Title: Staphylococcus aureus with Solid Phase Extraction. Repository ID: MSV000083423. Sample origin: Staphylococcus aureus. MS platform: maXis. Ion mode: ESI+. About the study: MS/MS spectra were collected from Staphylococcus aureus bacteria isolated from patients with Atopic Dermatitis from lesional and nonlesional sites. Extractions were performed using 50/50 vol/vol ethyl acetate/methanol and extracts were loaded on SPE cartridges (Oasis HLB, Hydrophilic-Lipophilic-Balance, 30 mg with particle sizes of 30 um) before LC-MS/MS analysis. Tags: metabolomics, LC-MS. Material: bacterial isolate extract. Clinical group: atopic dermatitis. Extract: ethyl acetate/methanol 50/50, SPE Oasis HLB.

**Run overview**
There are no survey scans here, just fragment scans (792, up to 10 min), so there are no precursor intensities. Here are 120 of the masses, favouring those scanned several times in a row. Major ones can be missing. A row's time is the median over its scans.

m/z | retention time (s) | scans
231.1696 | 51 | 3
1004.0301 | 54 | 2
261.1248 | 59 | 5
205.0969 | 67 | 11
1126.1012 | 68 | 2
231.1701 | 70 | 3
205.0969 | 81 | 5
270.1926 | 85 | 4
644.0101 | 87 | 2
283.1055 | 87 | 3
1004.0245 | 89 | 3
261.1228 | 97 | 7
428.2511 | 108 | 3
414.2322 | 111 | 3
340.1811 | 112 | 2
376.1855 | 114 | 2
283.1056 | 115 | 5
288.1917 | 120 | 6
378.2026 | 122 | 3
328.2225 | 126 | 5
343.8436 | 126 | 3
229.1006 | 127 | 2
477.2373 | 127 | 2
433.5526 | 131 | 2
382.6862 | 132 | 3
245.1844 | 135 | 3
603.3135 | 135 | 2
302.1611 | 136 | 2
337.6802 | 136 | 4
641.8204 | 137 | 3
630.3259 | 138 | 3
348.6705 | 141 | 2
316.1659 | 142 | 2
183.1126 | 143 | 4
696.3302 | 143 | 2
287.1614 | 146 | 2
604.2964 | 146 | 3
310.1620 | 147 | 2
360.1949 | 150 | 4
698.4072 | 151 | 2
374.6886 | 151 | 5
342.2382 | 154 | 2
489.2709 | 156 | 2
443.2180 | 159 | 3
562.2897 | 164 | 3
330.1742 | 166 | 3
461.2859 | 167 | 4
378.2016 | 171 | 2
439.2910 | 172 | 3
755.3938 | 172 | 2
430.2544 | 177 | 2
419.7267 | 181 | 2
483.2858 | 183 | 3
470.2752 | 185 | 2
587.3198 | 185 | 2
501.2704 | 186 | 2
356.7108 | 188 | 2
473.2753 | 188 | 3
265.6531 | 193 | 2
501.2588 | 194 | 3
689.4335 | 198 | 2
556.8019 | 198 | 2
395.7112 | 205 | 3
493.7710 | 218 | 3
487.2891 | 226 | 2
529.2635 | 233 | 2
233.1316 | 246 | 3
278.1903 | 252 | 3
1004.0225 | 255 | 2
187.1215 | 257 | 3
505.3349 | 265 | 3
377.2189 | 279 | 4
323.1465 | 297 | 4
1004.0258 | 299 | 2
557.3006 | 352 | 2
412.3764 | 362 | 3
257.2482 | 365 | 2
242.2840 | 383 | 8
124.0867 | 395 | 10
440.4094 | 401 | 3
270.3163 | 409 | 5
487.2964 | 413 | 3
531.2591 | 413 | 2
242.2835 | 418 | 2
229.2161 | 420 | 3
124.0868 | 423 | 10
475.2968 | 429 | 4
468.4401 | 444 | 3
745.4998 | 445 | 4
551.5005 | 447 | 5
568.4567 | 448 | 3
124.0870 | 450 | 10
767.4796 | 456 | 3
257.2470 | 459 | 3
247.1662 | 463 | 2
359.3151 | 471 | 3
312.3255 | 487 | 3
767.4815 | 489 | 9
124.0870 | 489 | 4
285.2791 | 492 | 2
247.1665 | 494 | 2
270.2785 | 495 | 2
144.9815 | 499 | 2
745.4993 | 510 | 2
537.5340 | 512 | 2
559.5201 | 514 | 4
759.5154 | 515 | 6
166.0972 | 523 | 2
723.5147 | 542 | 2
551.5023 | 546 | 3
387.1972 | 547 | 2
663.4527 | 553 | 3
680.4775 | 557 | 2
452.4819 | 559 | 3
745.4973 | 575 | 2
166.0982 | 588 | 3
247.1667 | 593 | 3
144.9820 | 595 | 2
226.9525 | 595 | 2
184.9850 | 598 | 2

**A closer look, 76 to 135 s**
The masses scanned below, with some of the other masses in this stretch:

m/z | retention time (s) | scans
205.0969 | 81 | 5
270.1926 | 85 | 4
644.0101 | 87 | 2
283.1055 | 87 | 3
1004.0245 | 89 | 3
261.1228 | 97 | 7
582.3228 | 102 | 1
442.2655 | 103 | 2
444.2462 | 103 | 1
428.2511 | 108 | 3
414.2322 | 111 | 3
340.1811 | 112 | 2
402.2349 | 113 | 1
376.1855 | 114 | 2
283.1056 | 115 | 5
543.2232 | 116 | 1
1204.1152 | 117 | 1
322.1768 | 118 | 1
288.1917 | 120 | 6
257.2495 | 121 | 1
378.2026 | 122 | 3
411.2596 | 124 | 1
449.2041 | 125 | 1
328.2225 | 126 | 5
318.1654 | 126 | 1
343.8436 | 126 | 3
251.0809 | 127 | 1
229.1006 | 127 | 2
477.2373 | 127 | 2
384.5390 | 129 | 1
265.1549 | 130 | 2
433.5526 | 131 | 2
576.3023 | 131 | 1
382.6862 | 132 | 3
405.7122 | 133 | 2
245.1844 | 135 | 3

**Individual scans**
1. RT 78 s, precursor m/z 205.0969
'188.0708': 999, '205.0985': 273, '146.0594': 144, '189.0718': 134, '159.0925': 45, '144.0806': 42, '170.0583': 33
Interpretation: Mass differences fit NH3 to 188.0708. [M+H]+ of C11H12N2O2, probably Tryptophan, NC(Cc1c[nH]c2ccccc12)C(=O)O.
Structure candidates for C11H12N2O2 [M+H]+, most likely first:
Tryptophan, NC(Cc1c[nH]c2ccccc12)C(=O)O: 0.84
other: 0.16

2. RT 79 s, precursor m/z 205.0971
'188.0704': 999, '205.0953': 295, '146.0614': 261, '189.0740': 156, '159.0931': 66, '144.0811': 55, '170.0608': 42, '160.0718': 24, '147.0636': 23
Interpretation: Mass differences fit NH3 to 188.0704. [M+H]+ of C11H12N2O2, probably Tryptophan, NC(Cc1c[nH]c2ccccc12)C(=O)O. Likely class: Indoles and derivatives. This scan alone may not settle the call.
Structure candidates for C11H12N2O2 [M+H]+, most likely first:
Tryptophan, NC(Cc1c[nH]c2ccccc12)C(=O)O: 0.87
other: 0.13

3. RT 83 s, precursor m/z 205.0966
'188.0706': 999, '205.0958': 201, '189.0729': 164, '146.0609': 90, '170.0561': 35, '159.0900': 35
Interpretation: Mass differences fit NH3 to 188.0706. [M+H]+ of C11H12N2O2, probably Tryptophan, NC(Cc1c[nH]c2ccccc12)C(=O)O.
Structure candidates for C11H12N2O2 [M+H]+, most likely first:
Tryptophan, NC(Cc1c[nH]c2ccccc12)C(=O)O: 0.83
other: 0.17

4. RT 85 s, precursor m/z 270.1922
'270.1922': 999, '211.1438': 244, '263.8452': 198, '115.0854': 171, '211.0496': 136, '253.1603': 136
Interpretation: Ion formula probably C12H24N5O2+.

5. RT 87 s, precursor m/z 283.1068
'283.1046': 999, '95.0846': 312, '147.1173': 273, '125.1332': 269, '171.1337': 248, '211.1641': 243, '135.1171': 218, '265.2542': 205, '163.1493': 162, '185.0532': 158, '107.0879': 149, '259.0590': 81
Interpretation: Ion formula probably C14H16N2NaO3+. Another ion of the same compound would help confirm this.

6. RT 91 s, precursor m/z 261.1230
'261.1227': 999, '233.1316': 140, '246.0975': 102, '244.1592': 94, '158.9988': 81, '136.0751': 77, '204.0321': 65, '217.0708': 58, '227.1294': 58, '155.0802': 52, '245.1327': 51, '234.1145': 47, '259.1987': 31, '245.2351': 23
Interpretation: Composition C14H17N2O3+; not identified further. This scan alone may not settle the call.

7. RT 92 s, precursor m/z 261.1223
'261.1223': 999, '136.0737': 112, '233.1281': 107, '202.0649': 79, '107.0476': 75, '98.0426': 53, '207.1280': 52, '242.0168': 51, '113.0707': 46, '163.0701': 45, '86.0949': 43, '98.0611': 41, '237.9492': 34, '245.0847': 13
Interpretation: Mass differences fit CO to 233.1281. Likely formula C14H16N2O3 ([M+H]+, ion C14H17N2O3+).
Structure candidates for C14H16N2O3 [M+H]+, most likely first:
cyclo(tyrosyl-prolyl), O=C1NC(Cc2ccc(O)cc2)C(=O)N2CCCC12: 0.33
O=C1NC(C2CC2)C(=O)NC1Cc1ccc(O)cc1: 0.07
other: 0.60

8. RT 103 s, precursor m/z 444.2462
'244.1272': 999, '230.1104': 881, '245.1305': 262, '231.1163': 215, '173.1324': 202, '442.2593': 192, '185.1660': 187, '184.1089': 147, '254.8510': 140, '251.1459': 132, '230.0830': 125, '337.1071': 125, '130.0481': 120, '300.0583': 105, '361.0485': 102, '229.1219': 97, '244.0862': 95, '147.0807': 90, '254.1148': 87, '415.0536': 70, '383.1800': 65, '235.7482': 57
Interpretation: Likely formula C19H33N5O7 ([M+H]+, ion C19H34N5O7+).
Structure candidates for C19H33N5O7 [M+H]+, most likely first:
CCC(C)C(NC(=O)C(N)CO)C(=O)N1CCCC1C(=O)NC(CCC(N)=O)C(=O)O (in silico): 0.09
CC(C)CC(NC(=O)C(N)CO)C(=O)N1CCCC1C(=O)NC(CCC(N)=O)C(=O)O (in silico): 0.06
other: 0.85

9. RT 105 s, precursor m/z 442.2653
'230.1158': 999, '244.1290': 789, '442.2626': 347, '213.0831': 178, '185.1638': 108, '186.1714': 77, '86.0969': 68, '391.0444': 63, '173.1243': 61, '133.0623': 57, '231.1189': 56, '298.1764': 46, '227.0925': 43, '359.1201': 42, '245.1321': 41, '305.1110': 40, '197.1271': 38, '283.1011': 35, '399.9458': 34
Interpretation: Likely formula C20H35N5O6 ([M+H]+, ion C20H36N5O6+).
Structure candidates for C20H35N5O6 [M+H]+, most likely first:
CCC(C)C(N)C(=O)NC(C(=O)N1CCCC1C(=O)NC(CC(N)=O)C(=O)O)C(C)C (in silico): 0.08
CC(C)CC(N)C(=O)NC(C(=O)N1CCCC1C(=O)NC(CC(N)=O)C(=O)O)C(C)C (in silico): 0.04
other: 0.88

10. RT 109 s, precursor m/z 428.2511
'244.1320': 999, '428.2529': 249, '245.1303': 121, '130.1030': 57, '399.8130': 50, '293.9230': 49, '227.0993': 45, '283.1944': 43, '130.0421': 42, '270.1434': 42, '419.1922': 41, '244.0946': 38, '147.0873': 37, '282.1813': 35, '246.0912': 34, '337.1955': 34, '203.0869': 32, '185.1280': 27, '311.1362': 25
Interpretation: Likely formula C19H33N5O6 ([M+H]+, ion C19H34N5O6+).
Structure candidates for C19H33N5O6 [M+H]+, most likely first:
CCC(C)C(NC(=O)C(C)N)C(=O)N1CCCC1C(=O)NC(CCC(N)=O)C(=O)O (in silico): 0.14
CC(C)CC(NC(=O)C(C)N)C(=O)N1CCCC1C(=O)NC(CCC(N)=O)C(=O)O (in silico): 0.09
other: 0.77

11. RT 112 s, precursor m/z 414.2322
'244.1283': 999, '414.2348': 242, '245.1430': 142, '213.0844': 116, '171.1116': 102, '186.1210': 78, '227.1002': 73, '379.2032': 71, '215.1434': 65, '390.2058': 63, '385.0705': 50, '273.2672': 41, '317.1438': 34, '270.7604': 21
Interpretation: Likely formula C18H31N5O6 ([M+H]+, ion C18H32N5O6+). This scan alone may not settle the call.
Structure candidates for C18H31N5O6 [M+H]+, most likely first:
CC(N)C(=O)NC(C(=O)N1CCCC1C(=O)NC(CCC(N)=O)C(=O)O)C(C)C (in silico): 0.06
CCC(C)C(NC(=O)CN)C(=O)N1CCCC1C(=O)NC(CCC(N)=O)C(=O)O (in silico): 0.05
CC(C)CC(NC(=O)CN)C(=O)N1CCCC1C(=O)NC(CCC(N)=O)C(=O)O (in silico): 0.03
other: 0.86

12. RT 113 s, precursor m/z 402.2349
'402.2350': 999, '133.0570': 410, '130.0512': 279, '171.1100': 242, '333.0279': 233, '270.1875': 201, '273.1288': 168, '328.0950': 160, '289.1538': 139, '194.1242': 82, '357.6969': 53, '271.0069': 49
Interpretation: Ion formula probably C17H32N5O6+. The call may need more than this one scan.

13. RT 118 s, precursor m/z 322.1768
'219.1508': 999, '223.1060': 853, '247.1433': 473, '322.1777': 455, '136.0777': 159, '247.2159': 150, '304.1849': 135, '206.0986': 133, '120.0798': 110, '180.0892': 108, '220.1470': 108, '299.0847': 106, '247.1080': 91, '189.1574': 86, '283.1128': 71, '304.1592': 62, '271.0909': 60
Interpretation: Mass differences fit C2H5NO2 to 247.1433. [M+H]+ of C16H23N3O4; probably Val-Phe-Gly, CC(C)C(N)C(=O)NC(Cc1ccccc1)C(=O)NCC(=O)O or a near isomer.

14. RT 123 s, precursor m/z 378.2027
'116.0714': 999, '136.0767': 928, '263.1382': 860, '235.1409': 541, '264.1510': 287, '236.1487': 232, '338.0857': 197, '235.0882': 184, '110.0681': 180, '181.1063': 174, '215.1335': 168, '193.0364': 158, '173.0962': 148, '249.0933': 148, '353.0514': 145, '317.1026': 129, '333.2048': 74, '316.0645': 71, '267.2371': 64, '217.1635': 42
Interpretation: [M+H]+ of C19H27N3O5; probably Tyr-Val-Pro, CC(C)C(NC(=O)C(N)Cc1ccc(O)cc1)C(=O)N1CCCC1C(=O)O or a near isomer. Likely class: Carboxylic acids and derivatives.

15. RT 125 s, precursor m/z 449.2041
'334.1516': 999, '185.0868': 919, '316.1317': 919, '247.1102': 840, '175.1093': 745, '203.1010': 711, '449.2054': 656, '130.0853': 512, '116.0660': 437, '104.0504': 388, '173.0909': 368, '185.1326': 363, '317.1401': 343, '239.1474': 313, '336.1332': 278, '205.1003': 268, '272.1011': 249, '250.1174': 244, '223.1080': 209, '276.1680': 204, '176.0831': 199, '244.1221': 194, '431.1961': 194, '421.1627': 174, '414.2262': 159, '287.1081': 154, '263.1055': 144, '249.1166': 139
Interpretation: Mass differences fit H2O to 431.1961. Likely formula C18H32N4O7S ([M+H]+, ion C18H33N4O7S+).
Structure candidates for C18H32N4O7S [M+H]+, most likely first:
CSCCC(NC(=O)C(NC(=O)C(N)C(C)O)C(C)O)C(=O)N1CCCC1C(=O)O: 0.39
other: 0.61

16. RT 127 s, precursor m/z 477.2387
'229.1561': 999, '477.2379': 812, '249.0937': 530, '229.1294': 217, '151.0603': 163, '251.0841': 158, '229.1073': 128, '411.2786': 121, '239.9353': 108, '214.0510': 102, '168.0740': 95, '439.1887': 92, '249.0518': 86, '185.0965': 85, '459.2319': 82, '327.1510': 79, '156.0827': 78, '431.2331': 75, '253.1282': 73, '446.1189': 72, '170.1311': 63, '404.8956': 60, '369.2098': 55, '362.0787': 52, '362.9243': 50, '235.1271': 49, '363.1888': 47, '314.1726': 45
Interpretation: Ranked ion formulas (unconfirmed): C25H37N2O5S+, score 0.31. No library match.

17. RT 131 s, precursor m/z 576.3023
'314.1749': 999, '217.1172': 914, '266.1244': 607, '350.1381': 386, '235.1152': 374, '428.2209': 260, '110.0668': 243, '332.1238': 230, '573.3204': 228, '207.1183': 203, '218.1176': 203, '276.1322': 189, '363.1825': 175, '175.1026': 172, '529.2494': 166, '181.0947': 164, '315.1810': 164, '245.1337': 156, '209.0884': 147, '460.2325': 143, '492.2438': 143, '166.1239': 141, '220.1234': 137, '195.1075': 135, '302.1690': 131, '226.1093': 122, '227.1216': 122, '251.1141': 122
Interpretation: Low-mass fragments fit 166.1239 C10H16NO+. No formula scored well. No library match.

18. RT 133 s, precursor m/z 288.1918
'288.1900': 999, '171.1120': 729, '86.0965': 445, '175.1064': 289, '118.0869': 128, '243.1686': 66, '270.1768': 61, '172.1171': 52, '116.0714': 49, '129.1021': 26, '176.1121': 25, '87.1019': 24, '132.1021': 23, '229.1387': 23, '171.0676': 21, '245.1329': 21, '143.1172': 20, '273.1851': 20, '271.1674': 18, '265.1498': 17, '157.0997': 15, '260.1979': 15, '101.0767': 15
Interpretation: Likely formula C13H25N3O4 ([M+H]+, ion C13H26N3O4+).
Structure candidates for C13H25N3O4 [M+H]+, most likely first:
Leu-Gly-Val, CC(C)CC(N)C(=O)NCC(=O)NC(C(=O)O)C(C)C: 0.27
Ile-Gly-Val, CCC(C)C(N)C(=O)NCC(=O)NC(C(=O)O)C(C)C: 0.17
other: 0.56

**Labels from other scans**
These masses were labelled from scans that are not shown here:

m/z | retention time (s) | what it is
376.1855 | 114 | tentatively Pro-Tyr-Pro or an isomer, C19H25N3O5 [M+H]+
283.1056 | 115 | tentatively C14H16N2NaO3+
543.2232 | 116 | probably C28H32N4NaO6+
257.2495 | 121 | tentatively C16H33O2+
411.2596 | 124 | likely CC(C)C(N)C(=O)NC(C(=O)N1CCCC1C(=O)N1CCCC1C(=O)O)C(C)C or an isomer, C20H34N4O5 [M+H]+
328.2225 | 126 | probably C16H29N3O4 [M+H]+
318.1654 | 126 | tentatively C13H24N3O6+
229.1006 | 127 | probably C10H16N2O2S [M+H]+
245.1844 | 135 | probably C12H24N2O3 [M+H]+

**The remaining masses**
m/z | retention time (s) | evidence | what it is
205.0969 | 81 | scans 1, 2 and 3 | likely Tryptophan, C11H12N2O2 [M+H]+
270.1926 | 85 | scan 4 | tentatively C12H24N5O2+
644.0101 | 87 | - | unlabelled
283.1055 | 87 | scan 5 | tentatively C14H16N2NaO3+
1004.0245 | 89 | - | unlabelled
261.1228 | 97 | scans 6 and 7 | probably C14H16N2O3 [M+H]+
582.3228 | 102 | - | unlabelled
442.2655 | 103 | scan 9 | probably C20H35N5O6 [M+H]+
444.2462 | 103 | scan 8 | probably C19H33N5O7 [M+H]+
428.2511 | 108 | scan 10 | probably C19H33N5O6 [M+H]+
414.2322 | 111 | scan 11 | probably C18H31N5O6 [M+H]+
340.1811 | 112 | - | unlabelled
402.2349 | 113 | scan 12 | tentatively C17H32N5O6+
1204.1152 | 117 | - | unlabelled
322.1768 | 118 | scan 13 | likely Val-Phe-Gly or an isomer, C16H23N3O4 [M+H]+
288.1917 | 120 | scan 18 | probably C13H25N3O4 [M+H]+
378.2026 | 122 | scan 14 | likely Tyr-Val-Pro or an isomer, C19H27N3O5 [M+H]+
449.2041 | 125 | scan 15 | probably C18H32N4O7S [M+H]+
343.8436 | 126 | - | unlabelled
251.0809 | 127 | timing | probably [M+Na]+ of the molecule that gives 229.1006 (C10H16N2O2S)
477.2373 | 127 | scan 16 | unlabelled
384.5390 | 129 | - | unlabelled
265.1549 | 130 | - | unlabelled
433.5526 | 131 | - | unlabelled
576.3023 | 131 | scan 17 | unlabelled
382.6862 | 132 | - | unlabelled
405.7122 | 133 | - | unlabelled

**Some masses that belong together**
- At 127 s, 2 masses probably come from one molecule, C10H16N2O2S: 229.1006 [M+H]+ and 251.0809 [M+Na]+.